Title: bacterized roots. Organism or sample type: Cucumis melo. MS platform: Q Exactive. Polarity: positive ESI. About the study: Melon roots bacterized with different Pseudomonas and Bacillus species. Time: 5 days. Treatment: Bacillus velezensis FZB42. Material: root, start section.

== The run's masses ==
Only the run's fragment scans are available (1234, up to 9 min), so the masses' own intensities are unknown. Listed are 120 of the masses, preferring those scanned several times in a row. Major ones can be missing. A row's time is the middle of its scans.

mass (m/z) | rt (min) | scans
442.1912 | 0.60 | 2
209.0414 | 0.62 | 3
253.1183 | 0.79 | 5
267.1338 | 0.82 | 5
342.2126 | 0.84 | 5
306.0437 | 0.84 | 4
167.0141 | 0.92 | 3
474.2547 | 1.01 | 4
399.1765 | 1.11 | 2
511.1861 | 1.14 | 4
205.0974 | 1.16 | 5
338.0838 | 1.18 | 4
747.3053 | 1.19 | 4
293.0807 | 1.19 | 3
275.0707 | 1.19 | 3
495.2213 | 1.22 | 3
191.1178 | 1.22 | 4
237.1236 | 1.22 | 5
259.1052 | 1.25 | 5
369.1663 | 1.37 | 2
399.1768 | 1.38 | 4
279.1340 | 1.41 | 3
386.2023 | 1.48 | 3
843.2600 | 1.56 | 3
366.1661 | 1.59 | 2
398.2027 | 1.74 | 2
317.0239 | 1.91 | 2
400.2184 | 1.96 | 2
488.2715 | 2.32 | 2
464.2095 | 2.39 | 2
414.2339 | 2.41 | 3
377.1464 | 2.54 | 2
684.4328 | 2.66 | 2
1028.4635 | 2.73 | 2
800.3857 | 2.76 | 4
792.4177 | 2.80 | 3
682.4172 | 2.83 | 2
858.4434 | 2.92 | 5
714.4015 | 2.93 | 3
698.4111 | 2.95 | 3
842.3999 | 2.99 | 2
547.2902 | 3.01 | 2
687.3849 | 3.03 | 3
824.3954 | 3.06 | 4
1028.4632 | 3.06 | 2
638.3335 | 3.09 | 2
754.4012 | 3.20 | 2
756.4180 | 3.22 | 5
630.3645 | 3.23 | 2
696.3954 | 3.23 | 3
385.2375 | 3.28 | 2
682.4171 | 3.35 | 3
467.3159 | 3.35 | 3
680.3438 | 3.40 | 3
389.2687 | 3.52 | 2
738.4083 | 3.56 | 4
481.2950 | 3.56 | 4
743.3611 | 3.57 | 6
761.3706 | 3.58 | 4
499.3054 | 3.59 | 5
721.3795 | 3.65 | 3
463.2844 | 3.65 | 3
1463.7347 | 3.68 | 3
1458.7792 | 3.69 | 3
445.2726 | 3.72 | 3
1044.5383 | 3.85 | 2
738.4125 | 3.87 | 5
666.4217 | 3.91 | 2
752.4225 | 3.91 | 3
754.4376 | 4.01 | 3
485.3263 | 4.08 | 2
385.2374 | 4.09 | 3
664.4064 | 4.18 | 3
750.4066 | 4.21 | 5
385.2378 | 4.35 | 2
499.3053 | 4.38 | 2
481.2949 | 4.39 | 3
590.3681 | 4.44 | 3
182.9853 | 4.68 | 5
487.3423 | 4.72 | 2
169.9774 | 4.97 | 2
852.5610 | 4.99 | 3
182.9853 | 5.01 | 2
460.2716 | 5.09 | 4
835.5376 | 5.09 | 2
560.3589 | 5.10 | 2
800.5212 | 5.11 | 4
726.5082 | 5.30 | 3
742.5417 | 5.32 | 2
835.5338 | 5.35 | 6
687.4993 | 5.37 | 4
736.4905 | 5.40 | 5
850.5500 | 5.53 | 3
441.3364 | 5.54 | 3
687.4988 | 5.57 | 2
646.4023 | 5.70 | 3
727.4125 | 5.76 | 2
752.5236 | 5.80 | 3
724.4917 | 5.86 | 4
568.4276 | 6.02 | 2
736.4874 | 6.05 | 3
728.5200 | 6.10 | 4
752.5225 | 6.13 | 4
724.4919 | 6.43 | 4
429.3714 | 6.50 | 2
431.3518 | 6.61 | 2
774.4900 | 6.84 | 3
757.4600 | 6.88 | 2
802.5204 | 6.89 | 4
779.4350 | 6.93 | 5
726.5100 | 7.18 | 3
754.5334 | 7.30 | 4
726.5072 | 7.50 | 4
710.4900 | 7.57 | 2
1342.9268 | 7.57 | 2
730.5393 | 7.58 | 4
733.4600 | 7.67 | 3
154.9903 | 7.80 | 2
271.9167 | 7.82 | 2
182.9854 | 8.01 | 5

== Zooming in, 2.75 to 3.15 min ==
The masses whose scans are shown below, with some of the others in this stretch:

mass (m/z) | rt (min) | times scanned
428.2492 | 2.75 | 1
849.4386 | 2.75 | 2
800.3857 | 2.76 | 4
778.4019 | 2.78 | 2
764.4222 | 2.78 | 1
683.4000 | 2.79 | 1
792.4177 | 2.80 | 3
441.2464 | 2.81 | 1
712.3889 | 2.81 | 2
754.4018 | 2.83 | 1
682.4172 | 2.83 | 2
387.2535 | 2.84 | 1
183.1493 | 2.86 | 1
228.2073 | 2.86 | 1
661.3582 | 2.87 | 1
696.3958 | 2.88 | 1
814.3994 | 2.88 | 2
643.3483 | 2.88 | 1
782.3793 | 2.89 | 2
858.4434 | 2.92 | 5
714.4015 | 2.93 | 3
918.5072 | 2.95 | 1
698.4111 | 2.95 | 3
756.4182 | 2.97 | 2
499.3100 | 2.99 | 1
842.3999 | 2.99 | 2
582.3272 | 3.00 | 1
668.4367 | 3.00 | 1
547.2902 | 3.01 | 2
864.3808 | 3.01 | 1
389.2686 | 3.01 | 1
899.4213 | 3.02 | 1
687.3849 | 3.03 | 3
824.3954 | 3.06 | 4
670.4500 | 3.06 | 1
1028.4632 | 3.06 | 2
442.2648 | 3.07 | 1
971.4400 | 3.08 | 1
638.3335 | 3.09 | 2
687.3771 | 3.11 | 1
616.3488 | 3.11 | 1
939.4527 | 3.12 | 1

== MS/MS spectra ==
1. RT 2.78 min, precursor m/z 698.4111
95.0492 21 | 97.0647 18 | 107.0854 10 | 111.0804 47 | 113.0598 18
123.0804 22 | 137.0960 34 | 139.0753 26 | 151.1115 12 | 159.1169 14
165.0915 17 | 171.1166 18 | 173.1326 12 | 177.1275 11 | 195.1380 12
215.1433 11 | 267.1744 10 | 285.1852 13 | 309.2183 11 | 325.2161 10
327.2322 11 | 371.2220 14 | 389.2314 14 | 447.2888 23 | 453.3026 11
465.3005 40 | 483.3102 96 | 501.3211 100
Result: [M+NH4]+ of C36H56O12; a weak lead is CC(C)(O)C=CC(=O)C(C)(O)C1C(O)CC2(C)C3CC=C4C(CC(OC5OC(CO)C(O)C(O)C5O)C(O)C4(C)C)C3(C)C(=O)CC12C or something close to it. (p = 0.51).
Assigned peaks: 95.0492: C6H7O+; 97.0647: C6H9O+; 107.0854: C8H11+; 111.0804: C7H11O+; 113.0598: C6H9O2+; 123.0804: C8H11O+; 137.0960: C9H13O+; 139.0753: C8H11O2+; 151.1115: C10H15O+; 159.1169: C12H15+; 165.0915: C10H13O2+; 171.1166: C13H15+; 173.1326: C13H17+; 177.1275: C12H17O+; 195.1380: C12H19O2+; 215.1433: C15H19O+; 267.1744: C19H23O+; 285.1852: C19H25O2+; 325.2161: C22H29O2+; 327.2322: C22H31O2+; 371.2220: C23H31O4+; 389.2314: C23H33O5+; 501.3211: C30H45O6+

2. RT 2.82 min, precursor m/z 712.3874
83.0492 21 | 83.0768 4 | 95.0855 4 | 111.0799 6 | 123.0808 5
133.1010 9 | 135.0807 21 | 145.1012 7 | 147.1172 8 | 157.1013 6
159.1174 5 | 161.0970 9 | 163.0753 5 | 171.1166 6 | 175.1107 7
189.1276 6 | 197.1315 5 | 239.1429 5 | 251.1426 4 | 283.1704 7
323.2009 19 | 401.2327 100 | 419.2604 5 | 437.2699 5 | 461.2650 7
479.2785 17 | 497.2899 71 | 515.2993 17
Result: Ion C36H58NO13+, likely [M+NH4]+ of C36H54O13; structure open. (p = 0.95).
Assigned peaks: 83.0492: C5H7O+; 95.0855: C7H11+; 111.0799: C7H11O+; 123.0808: C8H11O+; 133.1010: C10H13+; 135.0807: C9H11O+; 145.1012: C11H13+; 147.1172: C11H15+; 157.1013: C12H13+; 159.1174: C12H15+; 161.0970: C11H13O+; 163.0753: C10H11O2+; 171.1166: C13H15+; 189.1276: C13H17O+; 197.1315: C15H17+; 239.1429: C17H19O+; 251.1426: C18H19O+; 283.1704: C19H23O2+; 323.2009: C22H27O2+; 401.2327: C24H33O5+; 515.2993: C30H43O7+

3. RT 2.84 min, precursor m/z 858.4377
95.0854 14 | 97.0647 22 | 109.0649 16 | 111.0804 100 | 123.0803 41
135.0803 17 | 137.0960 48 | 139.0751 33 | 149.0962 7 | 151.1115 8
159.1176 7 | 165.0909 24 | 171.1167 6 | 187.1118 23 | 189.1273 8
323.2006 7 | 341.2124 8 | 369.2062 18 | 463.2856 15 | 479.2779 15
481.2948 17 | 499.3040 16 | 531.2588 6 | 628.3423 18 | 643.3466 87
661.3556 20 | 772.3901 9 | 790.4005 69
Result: By mass alone: 171.1167 C13H15+, 151.1115 C10H15O+, 149.0962 C10H13O+, 137.0960 C9H13O+, 135.0803 C9H11O+, 123.0803 C8H11O+, 111.0804 C7H11O+, 109.0649 C7H9O+, 97.0647 C6H9O+, 95.0854 C7H11+.

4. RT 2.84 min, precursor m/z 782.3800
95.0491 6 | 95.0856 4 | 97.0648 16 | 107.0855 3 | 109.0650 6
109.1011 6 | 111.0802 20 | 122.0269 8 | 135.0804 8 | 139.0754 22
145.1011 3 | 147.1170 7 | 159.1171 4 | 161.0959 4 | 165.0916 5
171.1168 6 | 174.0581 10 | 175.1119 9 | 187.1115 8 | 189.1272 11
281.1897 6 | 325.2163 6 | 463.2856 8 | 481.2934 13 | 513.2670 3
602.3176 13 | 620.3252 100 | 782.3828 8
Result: Ion C39H60NO13S+, likely [M+H]+ of C39H59NO13S; structure open. (p = 0.81).
Assigned peaks: 95.0491: C6H7O+; 97.0648: C6H9O+; 109.0650: C7H9O+; 109.1011: C8H13+; 111.0802: C7H11O+; 122.0269: C3H8NO2S+; 135.0804: C9H11O+; 139.0754: C8H11O2+; 147.1170: C11H15+; 165.0916: C10H13O2+; 171.1168: C13H15+; 174.0581: C7H12NO2S+; 175.1119: C12H15O+; 187.1115: C13H15O+; 189.1272: C13H17O+; 281.1897: C20H25O+; 325.2163: C22H29O2+; 481.2934: C30H41O5+; 602.3176: C29H48NO12+; 620.3252: C33H50NO8S+; 782.3828: precursor

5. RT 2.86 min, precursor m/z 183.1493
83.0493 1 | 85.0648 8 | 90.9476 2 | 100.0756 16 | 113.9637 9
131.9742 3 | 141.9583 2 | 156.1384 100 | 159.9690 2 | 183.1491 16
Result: Ion C10H19N2O+, likely [M+H]+ of C10H18N2O; structure open. (p = 0.94).
Assigned peaks: 85.0648: C5H9O+ (loss of C5H10N2); 100.0756: C5H10NO+ (loss of C5H9N); 156.1384: C9H18NO+ (loss of HCN); 183.1491: precursor

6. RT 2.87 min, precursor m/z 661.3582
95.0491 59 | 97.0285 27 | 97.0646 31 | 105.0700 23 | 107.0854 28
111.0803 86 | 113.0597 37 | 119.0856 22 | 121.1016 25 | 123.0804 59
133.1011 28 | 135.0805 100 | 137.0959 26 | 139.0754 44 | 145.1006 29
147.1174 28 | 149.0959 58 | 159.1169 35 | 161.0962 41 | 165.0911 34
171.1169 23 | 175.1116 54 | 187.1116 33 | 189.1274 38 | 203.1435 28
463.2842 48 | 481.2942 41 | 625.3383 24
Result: The ion is C36H53O11+. (p = 0.99). Class: Steroids and steroid derivatives.
Assigned peaks: 95.0491: C6H7O+; 97.0285: C5H5O2+; 97.0646: C6H9O+; 105.0700: C8H9+; 107.0854: C8H11+; 111.0803: C7H11O+; 113.0597: C6H9O2+; 119.0856: C9H11+; 123.0804: C8H11O+; 133.1011: C10H13+; 135.0805: C9H11O+; 137.0959: C9H13O+; 139.0754: C8H11O2+; 145.1006: C11H13+; 147.1174: C11H15+; 149.0959: C10H13O+; 159.1169: C12H15+; 161.0962: C11H13O+; 165.0911: C10H13O2+; 171.1169: C13H15+; 175.1116: C12H15O+; 187.1116: C13H15O+; 189.1274: C13H17O+; 203.1435: C14H19O+; 463.2842: C30H39O4+; 481.2942: C30H41O5+; 625.3383: C36H49O9+ (loss of 2 H2O)

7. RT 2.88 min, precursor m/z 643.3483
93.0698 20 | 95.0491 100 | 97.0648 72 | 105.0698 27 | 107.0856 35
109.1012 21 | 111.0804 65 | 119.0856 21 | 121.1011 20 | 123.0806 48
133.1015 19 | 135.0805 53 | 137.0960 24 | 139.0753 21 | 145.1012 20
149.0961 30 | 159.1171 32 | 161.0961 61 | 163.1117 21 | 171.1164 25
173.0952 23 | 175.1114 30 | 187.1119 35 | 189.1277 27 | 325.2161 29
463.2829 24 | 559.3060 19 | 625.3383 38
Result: The ion is C36H51O10+. (p = 0.94). Class: Steroids and steroid derivatives.
Assigned peaks: 93.0698: C7H9+; 95.0491: C6H7O+; 97.0648: C6H9O+; 105.0698: C8H9+; 107.0856: C8H11+; 109.1012: C8H13+; 111.0804: C7H11O+; 119.0856: C9H11+; 123.0806: C8H11O+; 133.1015: C10H13+; 135.0805: C9H11O+; 137.0960: C9H13O+; 139.0753: C8H11O2+; 145.1012: C11H13+; 149.0961: C10H13O+; 159.1171: C12H15+; 161.0961: C11H13O+; 163.1117: C11H15O+; 171.1164: C13H15+; 173.0952: C12H13O+; 175.1114: C12H15O+; 187.1119: C13H15O+; 189.1277: C13H17O+; 325.2161: C22H29O2+; 463.2829: C30H39O4+; 559.3060: C35H43O6+; 625.3383: C36H49O9+ (loss of H2O)

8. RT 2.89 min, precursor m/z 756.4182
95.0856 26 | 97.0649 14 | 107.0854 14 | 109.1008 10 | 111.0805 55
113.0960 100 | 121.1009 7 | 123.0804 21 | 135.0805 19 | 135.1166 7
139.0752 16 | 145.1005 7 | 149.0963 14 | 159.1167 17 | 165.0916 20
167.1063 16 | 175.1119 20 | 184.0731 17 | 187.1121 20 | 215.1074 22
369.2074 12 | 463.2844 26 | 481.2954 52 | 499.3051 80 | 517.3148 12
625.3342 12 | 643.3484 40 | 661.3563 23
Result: Ion C38H62NO14+, likely [M+NH4]+ of C38H58O14; structure open. (p = 0.96). Class: Steroids and steroid derivatives.
Assigned peaks: 95.0856: C7H11+; 97.0649: C6H9O+; 107.0854: C8H11+; 109.1008: C8H13+; 111.0805: C7H11O+; 113.0960: C7H13O+; 123.0804: C8H11O+; 135.0805: C9H11O+; 135.1166: C10H15+; 139.0752: C8H11O2+; 145.1005: C11H13+; 149.0963: C10H13O+; 159.1167: C12H15+; 165.0916: C10H13O2+; 167.1063: C10H15O2+; 175.1119: C12H15O+; 187.1121: C13H15O+; 215.1074: C14H15O2+; 369.2074: C23H29O4+; 499.3051: C30H43O6+; 517.3148: C30H45O7+; 643.3484: C36H51O10+; 661.3563: C36H53O11+
Possible structures for C38H58O14 [M+NH4]+ (probability): CC(=O)OC(C)(C)CCC(=O)C(C)(O)C1C(O)CC2(C)C3C(O)C=C4C(CC(OC5OC(CO)C(O)C(O)C5O)C(=O)C4(C)C)C3(C)C(=O)CC12C (in silico) 0.12; none of these 0.88

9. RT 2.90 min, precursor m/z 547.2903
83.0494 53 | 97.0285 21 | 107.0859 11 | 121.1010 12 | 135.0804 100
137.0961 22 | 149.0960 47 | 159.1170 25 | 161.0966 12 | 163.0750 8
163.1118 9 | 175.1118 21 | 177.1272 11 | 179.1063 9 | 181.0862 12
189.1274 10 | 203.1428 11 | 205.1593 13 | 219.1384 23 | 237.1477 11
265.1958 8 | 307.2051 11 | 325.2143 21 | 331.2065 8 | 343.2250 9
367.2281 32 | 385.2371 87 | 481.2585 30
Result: The ion is C30H43O9+. (p = 0.97).
Assigned peaks: 83.0494: C5H7O+; 97.0285: C5H5O2+; 107.0859: C8H11+; 135.0804: C9H11O+; 137.0961: C9H13O+; 149.0960: C10H13O+; 159.1170: C12H15+; 161.0966: C11H13O+; 163.0750: C10H11O2+; 163.1118: C11H15O+; 175.1118: C12H15O+; 177.1272: C12H17O+; 179.1063: C11H15O2+; 181.0862: C10H13O3+; 189.1274: C13H17O+; 203.1428: C14H19O+; 205.1593: C14H21O+; 219.1384: C14H19O2+; 237.1477: C14H21O3+; 265.1958: C20H25+; 307.2051: C22H27O+; 367.2281: C24H31O3+; 385.2371: C24H33O4+; 481.2585: C29H37O6+

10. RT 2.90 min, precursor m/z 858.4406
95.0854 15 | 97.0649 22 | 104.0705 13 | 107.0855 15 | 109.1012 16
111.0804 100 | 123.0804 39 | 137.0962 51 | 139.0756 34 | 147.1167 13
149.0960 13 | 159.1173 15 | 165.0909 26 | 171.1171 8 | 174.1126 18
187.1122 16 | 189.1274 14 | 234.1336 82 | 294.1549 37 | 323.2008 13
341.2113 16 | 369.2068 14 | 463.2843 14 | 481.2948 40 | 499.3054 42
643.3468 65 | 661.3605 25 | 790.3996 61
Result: By mass alone: 174.1126 C8H16NO3+, 171.1171 C13H15+, 159.1173 C12H15+, 149.0960 C10H13O+, 147.1167 C11H15+, 137.0962 C9H13O+, 123.0804 C8H11O+, 111.0804 C7H11O+, 109.1012 C8H13+, 107.0855 C8H11+, 104.0705 C4H10NO2+, 97.0649 C6H9O+, 95.0854 C7H11+.

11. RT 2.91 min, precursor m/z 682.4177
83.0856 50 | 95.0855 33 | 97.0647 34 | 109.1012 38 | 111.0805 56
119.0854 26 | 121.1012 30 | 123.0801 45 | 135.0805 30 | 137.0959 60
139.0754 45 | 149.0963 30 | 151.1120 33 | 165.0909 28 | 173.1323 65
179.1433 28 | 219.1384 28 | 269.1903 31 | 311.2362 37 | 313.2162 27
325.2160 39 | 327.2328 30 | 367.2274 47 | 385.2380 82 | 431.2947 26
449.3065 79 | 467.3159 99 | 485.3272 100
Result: Ion C36H60NO11+, likely [M+NH4]+ of C36H56O11; structure open. (p = 0.98). Class: Steroids and steroid derivatives.
Assigned peaks: 83.0856: C6H11+; 95.0855: C7H11+; 97.0647: C6H9O+; 109.1012: C8H13+; 111.0805: C7H11O+; 119.0854: C9H11+; 123.0801: C8H11O+; 135.0805: C9H11O+; 137.0959: C9H13O+; 139.0754: C8H11O2+; 149.0963: C10H13O+; 151.1120: C10H15O+; 165.0909: C10H13O2+; 173.1323: C13H17+; 179.1433: C12H19O+; 219.1384: C14H19O2+; 269.1903: C19H25O+; 311.2362: C22H31O+; 313.2162: C21H29O2+; 325.2160: C22H29O2+; 327.2328: C22H31O2+; 367.2274: C24H31O3+; 385.2380: C24H33O4+; 485.3272: C30H45O5+

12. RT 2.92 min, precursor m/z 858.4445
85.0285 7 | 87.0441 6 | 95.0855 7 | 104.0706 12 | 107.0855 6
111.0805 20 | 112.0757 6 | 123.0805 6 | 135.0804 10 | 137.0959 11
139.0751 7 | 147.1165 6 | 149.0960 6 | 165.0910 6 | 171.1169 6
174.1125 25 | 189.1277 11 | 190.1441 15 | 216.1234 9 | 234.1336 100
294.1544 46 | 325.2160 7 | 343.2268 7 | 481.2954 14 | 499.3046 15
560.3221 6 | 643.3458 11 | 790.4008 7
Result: The ion is C42H68NO17+. (p = 0.92).
Assigned peaks: 85.0285: C4H5O2+; 87.0441: C4H7O2+; 95.0855: C7H11+; 104.0706: C4H10NO2+; 107.0855: C8H11+; 111.0805: C7H11O+; 112.0757: C6H10NO+; 123.0805: C8H11O+; 135.0804: C9H11O+; 137.0959: C9H13O+; 139.0751: C8H11O2+; 147.1165: C11H15+; 149.0960: C10H13O+; 165.0910: C10H13O2+; 171.1169: C13H15+; 174.1125: C8H16NO3+; 189.1277: C13H17O+; 190.1441: C9H20NO3+; 216.1234: C10H18NO4+; 234.1336: C10H20NO5+; 294.1544: C12H24NO7+; 325.2160: C22H29O2+; 343.2268: C22H31O3+; 481.2954: C30H41O5+; 499.3046: C30H43O6+; 560.3221: C31H46NO8+; 790.4008: C41H60NO14+

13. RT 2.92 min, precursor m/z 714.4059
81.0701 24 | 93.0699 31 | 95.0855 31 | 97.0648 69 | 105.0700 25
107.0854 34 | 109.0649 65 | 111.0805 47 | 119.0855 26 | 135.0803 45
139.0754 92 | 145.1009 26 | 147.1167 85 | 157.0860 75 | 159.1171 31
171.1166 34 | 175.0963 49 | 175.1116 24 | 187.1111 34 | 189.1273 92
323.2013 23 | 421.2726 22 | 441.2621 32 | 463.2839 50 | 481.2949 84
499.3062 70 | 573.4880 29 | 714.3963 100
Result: By mass alone: 171.1166 C13H15+, 159.1171 C12H15+, 157.0860 C8H13O3+, 147.1167 C11H15+, 145.1009 C11H13+, 135.0803 C9H11O+, 119.0855 C9H11+, 111.0805 C7H11O+, 109.0649 C7H9O+, 107.0854 C8H11+, 105.0700 C8H9+, 97.0648 C6H9O+, 95.0855 C7H11+, 93.0699 C7H9+, 81.0701 C6H9+. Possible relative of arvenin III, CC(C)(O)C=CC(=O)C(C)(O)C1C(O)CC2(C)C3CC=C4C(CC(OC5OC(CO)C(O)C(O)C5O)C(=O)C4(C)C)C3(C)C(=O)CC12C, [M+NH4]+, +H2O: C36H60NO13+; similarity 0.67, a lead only.

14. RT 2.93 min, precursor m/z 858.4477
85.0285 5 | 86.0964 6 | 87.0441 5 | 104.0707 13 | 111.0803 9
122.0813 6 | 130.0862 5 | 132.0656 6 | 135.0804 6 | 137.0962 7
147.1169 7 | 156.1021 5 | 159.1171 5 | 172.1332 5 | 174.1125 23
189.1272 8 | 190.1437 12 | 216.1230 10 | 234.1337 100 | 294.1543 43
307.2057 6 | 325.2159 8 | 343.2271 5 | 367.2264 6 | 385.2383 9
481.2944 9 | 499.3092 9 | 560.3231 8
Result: The ion is C42H68NO17+. (p = 0.92).
Assigned peaks: 85.0285: C4H5O2+; 86.0964: C5H12N+; 87.0441: C4H7O2+; 104.0707: C4H10NO2+; 111.0803: C7H11O+; 122.0813: C4H12NO3+; 130.0862: C6H12NO2+; 132.0656: C5H10NO3+; 135.0804: C9H11O+; 137.0962: C9H13O+; 147.1169: C11H15+; 156.1021: C8H14NO2+; 159.1171: C12H15+; 172.1332: C9H18NO2+; 174.1125: C8H16NO3+; 189.1272: C13H17O+; 190.1437: C9H20NO3+; 216.1230: C10H18NO4+; 234.1337: C10H20NO5+; 294.1543: C12H24NO7+; 307.2057: C22H27O+; 325.2159: C22H29O2+; 343.2271: C22H31O3+; 367.2264: C24H31O3+; 385.2383: C24H33O4+; 481.2944: C30H41O5+; 499.3092: C23H47O11+; 560.3231: C31H46NO8+

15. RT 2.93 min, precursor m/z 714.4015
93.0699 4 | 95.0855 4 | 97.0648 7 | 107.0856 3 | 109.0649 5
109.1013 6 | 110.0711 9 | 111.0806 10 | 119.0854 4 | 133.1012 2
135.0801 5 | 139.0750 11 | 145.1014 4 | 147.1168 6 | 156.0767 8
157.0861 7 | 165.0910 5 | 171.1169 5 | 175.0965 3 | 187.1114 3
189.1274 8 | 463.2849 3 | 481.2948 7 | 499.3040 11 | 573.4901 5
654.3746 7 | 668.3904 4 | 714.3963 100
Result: By mass alone: 171.1169 C13H15+, 157.0861 C8H13O3+, 156.0767 C6H10N3O2+, 147.1168 C11H15+, 145.1014 C11H13+, 133.1012 C10H13+, 119.0854 C9H11+, 111.0806 C7H11O+, 110.0711 C5H8N3+, 109.1013 C8H13+, 109.0649 C7H9O+, 107.0856 C8H11+, 97.0648 C6H9O+, 95.0855 C7H11+, 93.0699 C7H9+.

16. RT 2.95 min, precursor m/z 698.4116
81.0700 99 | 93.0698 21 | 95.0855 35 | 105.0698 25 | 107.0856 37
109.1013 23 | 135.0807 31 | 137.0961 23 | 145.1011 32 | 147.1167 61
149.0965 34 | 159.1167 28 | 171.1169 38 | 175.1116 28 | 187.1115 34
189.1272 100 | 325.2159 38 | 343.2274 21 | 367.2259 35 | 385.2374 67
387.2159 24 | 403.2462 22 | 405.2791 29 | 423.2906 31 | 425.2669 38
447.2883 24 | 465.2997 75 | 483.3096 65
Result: Ion C36H60NO12+, likely [M+NH4]+ of C36H56O12; structure open. (p = 0.99). Class: Steroids and steroid derivatives.
Assigned peaks: 81.0700: C6H9+; 93.0698: C7H9+; 95.0855: C7H11+; 105.0698: C8H9+; 107.0856: C8H11+; 109.1013: C8H13+; 135.0807: C9H11O+; 137.0961: C9H13O+; 145.1011: C11H13+; 147.1167: C11H15+; 149.0965: C10H13O+; 159.1167: C12H15+; 171.1169: C13H15+; 175.1116: C12H15O+; 187.1115: C13H15O+; 189.1272: C13H17O+; 325.2159: C22H29O2+; 343.2274: C22H31O3+; 367.2259: C24H31O3+; 385.2374: C24H33O4+; 387.2159: C23H31O5+; 403.2462: C24H35O5+
Possible structures for C36H56O12 [M+NH4]+ (probability): CC(=CC1CC(C)(O)C2C(CC3(C)C4C(O)C=C5C(CC(OC6OC(CO)C(O)C(O)C6O)C(O)C5(C)C)C4(C)C(=O)CC23C)O1)CO 0.07; CC(C)(O)C=CC(O)C(C)(O)C1C(O)CC2(C)C3CC=C4C(CC(OC5OC(CO)C(O)C(O)C5O)C(=O)C4(C)C)C3(C)C(=O)CC12C (in silico) 0.06; none of these 0.87

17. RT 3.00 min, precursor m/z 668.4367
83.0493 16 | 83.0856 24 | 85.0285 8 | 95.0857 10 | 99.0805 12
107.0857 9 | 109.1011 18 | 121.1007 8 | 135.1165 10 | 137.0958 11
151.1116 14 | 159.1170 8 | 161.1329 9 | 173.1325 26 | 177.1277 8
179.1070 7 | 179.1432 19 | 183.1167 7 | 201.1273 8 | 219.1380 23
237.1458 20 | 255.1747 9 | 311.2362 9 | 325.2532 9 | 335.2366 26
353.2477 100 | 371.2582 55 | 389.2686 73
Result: Ion C36H62NO10+, likely [M+NH4]+ of C36H58O10; structure open. (p = 0.90).
Assigned peaks: 83.0493: C5H7O+; 83.0856: C6H11+; 85.0285: C4H5O2+; 95.0857: C7H11+; 99.0805: C6H11O+; 107.0857: C8H11+; 109.1011: C8H13+; 135.1165: C10H15+; 137.0958: C9H13O+; 151.1116: C10H15O+; 159.1170: C12H15+; 161.1329: C12H17+; 173.1325: C13H17+; 177.1277: C12H17O+; 179.1070: C11H15O2+; 179.1432: C12H19O+; 183.1167: C14H15+; 201.1273: C14H17O+; 219.1380: C14H19O2+; 255.1747: C18H23O+; 311.2362: C22H31O+; 325.2532: C23H33O+; 335.2366: C24H31O+; 353.2477: C24H33O2+; 371.2582: C24H35O3+; 389.2686: C24H37O4+

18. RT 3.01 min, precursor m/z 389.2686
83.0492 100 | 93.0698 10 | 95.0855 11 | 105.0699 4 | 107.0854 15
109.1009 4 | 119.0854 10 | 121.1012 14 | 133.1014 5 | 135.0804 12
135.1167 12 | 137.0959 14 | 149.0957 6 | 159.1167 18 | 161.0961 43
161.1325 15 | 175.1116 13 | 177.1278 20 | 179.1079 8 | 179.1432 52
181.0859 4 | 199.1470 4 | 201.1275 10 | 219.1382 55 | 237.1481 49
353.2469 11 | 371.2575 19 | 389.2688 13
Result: The ion is C24H37O4+. (p = 0.99).
Assigned peaks: 83.0492: C5H7O+; 93.0698: C7H9+; 95.0855: C7H11+; 107.0854: C8H11+; 119.0854: C9H11+; 133.1014: C10H13+; 135.0804: C9H11O+; 135.1167: C10H15+; 137.0959: C9H13O+; 149.0957: C10H13O+; 159.1167: C12H15+; 161.0961: C11H13O+; 161.1325: C12H17+; 175.1116: C12H15O+; 177.1278: C12H17O+; 179.1432: C12H19O+; 201.1275: C14H17O+; 219.1382: C14H19O2+; 237.1481: C14H21O3+; 353.2469: C24H33O2+ (loss of 2 H2O); 371.2575: C24H35O3+ (loss of H2O); 389.2688: precursor

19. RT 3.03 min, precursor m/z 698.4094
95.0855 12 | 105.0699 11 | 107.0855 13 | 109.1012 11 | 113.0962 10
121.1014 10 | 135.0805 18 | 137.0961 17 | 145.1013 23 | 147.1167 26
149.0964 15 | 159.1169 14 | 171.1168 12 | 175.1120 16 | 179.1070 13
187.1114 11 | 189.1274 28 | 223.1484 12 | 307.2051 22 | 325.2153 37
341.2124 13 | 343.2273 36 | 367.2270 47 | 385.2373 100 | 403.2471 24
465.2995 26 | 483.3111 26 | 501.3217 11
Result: Ion C36H60NO12+, likely [M+NH4]+ of C36H56O12; structure open. (p = 0.99).
Assigned peaks: 95.0855: C7H11+; 105.0699: C8H9+; 107.0855: C8H11+; 109.1012: C8H13+; 113.0962: C7H13O+; 135.0805: C9H11O+; 137.0961: C9H13O+; 145.1013: C11H13+; 147.1167: C11H15+; 149.0964: C10H13O+; 159.1169: C12H15+; 171.1168: C13H15+; 175.1120: C12H15O+; 179.1070: C11H15O2+; 187.1114: C13H15O+; 189.1274: C13H17O+; 223.1484: C17H19+; 307.2051: C22H27O+; 325.2153: C22H29O2+; 341.2124: C22H29O3+; 343.2273: C22H31O3+; 367.2270: C24H31O3+; 385.2373: C24H33O4+; 403.2471: C24H35O5+; 501.3217: C30H45O6+
Possible structures for C36H56O12 [M+NH4]+ (probability): CC(C)(O)C=CC(O)C(C)(O)C1C(O)CC2(C)C3CC=C4C(CC(OC5OC(CO)C(O)C(O)C5O)C(=O)C4(C)C)C3(C)C(=O)CC12C (in silico) 0.11; CC1(C)C(=O)C(OC2OC(CO)C(O)C(O)C2O)CC2C1=CCC1C2(C)C(=O)CC2(C)C(C3(C)OC(C(C)(C)O)CC3O)C(O)CC12C 0.06; CC(=CC1CC(C)(O)C2C(CC3(C)C4C(O)C=C5C(CC(OC6OC(CO)C(O)C(O)C6O)C(O)C5(C)C)C4(C)C(=O)CC23C)O1)CO 0.04; none of these 0.79

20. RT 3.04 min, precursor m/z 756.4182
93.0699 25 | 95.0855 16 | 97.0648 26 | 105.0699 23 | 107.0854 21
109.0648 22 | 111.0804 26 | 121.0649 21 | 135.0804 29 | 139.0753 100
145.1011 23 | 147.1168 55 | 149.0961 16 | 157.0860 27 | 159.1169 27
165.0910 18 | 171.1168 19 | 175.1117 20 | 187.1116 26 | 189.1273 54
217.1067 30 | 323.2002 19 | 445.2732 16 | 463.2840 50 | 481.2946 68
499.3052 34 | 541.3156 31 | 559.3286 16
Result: Ion C38H62NO14+, likely [M+NH4]+ of C38H58O14; structure open. (p = 0.98).
Assigned peaks: 93.0699: C7H9+; 95.0855: C7H11+; 97.0648: C6H9O+; 105.0699: C8H9+; 107.0854: C8H11+; 109.0648: C7H9O+; 111.0804: C7H11O+; 121.0649: C8H9O+; 135.0804: C9H11O+; 139.0753: C8H11O2+; 145.1011: C11H13+; 147.1168: C11H15+; 149.0961: C10H13O+; 157.0860: C8H13O3+; 159.1169: C12H15+; 165.0910: C10H13O2+; 171.1168: C13H15+; 175.1117: C12H15O+; 187.1116: C13H15O+; 189.1273: C13H17O+; 217.1067: C10H17O5+; 323.2002: C22H27O2+; 499.3052: C30H43O6+

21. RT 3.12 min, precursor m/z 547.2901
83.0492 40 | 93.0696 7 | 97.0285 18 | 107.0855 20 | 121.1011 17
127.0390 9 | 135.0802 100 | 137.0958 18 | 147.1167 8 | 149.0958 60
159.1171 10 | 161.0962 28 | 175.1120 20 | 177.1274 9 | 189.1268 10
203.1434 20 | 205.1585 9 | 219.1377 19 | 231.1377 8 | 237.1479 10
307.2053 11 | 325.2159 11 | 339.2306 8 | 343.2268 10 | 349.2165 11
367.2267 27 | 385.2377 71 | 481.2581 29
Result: The ion is C30H43O9+. (p = 0.97).
Assigned peaks: 83.0492: C5H7O+; 93.0696: C7H9+; 97.0285: C5H5O2+; 107.0855: C8H11+; 127.0390: C6H7O3+; 135.0802: C9H11O+; 137.0958: C9H13O+; 147.1167: C11H15+; 149.0958: C10H13O+; 159.1171: C12H15+; 161.0962: C11H13O+; 175.1120: C12H15O+; 177.1274: C12H17O+; 189.1268: C13H17O+; 203.1434: C14H19O+; 205.1585: C14H21O+; 219.1377: C14H19O2+; 231.1377: C15H19O2+; 237.1479: C14H21O3+; 307.2053: C22H27O+; 325.2159: C22H29O2+; 339.2306: C23H31O2+; 343.2268: C22H31O3+; 349.2165: C24H29O2+; 367.2267: C24H31O3+; 385.2377: C24H33O4+; 481.2581: C29H37O6+

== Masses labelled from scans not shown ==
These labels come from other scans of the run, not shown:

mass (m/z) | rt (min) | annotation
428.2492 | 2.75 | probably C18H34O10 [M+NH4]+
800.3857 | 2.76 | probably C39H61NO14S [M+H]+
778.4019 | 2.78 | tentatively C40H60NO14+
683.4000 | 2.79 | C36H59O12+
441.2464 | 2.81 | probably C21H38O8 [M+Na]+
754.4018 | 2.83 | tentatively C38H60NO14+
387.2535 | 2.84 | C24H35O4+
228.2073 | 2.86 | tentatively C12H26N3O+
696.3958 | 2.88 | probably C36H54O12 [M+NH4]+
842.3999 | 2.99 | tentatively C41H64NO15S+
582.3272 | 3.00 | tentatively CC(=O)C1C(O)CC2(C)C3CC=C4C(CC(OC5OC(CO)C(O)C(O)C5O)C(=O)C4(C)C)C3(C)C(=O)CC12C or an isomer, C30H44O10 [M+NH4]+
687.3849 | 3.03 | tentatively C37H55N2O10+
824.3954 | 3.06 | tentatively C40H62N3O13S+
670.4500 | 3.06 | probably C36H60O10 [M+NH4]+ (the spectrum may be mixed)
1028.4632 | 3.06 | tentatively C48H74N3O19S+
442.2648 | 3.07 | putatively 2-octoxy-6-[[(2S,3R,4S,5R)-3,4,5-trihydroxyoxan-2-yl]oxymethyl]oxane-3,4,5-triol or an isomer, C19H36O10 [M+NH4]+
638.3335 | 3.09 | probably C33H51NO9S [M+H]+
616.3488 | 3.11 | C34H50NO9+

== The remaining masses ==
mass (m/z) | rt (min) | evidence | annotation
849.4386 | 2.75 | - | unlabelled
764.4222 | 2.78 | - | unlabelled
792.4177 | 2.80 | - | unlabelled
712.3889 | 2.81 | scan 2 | probably C36H54O13 [M+NH4]+
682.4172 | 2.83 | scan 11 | probably C36H56O11 [M+NH4]+
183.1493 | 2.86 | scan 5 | probably C10H18N2O [M+H]+
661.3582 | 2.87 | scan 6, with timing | probably [M+H-H2O]+ of the molecule that gives 696.3958 (C36H54O12)
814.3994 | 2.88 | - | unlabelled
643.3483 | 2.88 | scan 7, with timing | probably [M+H-2H2O]+ of the molecule that gives 696.3958 (C36H54O12)
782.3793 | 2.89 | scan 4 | probably C39H59NO13S [M+H]+
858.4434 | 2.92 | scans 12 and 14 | C42H68NO17+
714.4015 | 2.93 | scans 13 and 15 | unlabelled
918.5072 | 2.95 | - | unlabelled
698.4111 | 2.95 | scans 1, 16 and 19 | tentatively CC(C)(O)C=CC(=O)C(C)(O)C1C(O)CC2(C)C3CC=C4C(CC(OC5OC(CO)C(O)C(O)C5O)C(O)C4(C)C)C3(C)C(=O)CC12C or an isomer, C36H56O12 [M+NH4]+
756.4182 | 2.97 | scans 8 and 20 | probably C38H58O14 [M+NH4]+
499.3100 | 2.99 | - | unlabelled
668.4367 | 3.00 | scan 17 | probably C36H58O10 [M+NH4]+
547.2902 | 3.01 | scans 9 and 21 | C30H43O9+
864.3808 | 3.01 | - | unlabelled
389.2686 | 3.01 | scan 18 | C24H37O4+
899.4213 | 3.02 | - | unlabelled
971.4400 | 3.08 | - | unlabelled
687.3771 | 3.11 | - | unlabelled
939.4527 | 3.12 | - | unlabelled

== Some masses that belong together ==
- At 2.88 min, 3 masses probably come from one molecule, C36H54O12: 696.3958 [M+NH4]+, 661.3582 [M+H-H2O]+ and 643.3483 [M+H-2H2O]+.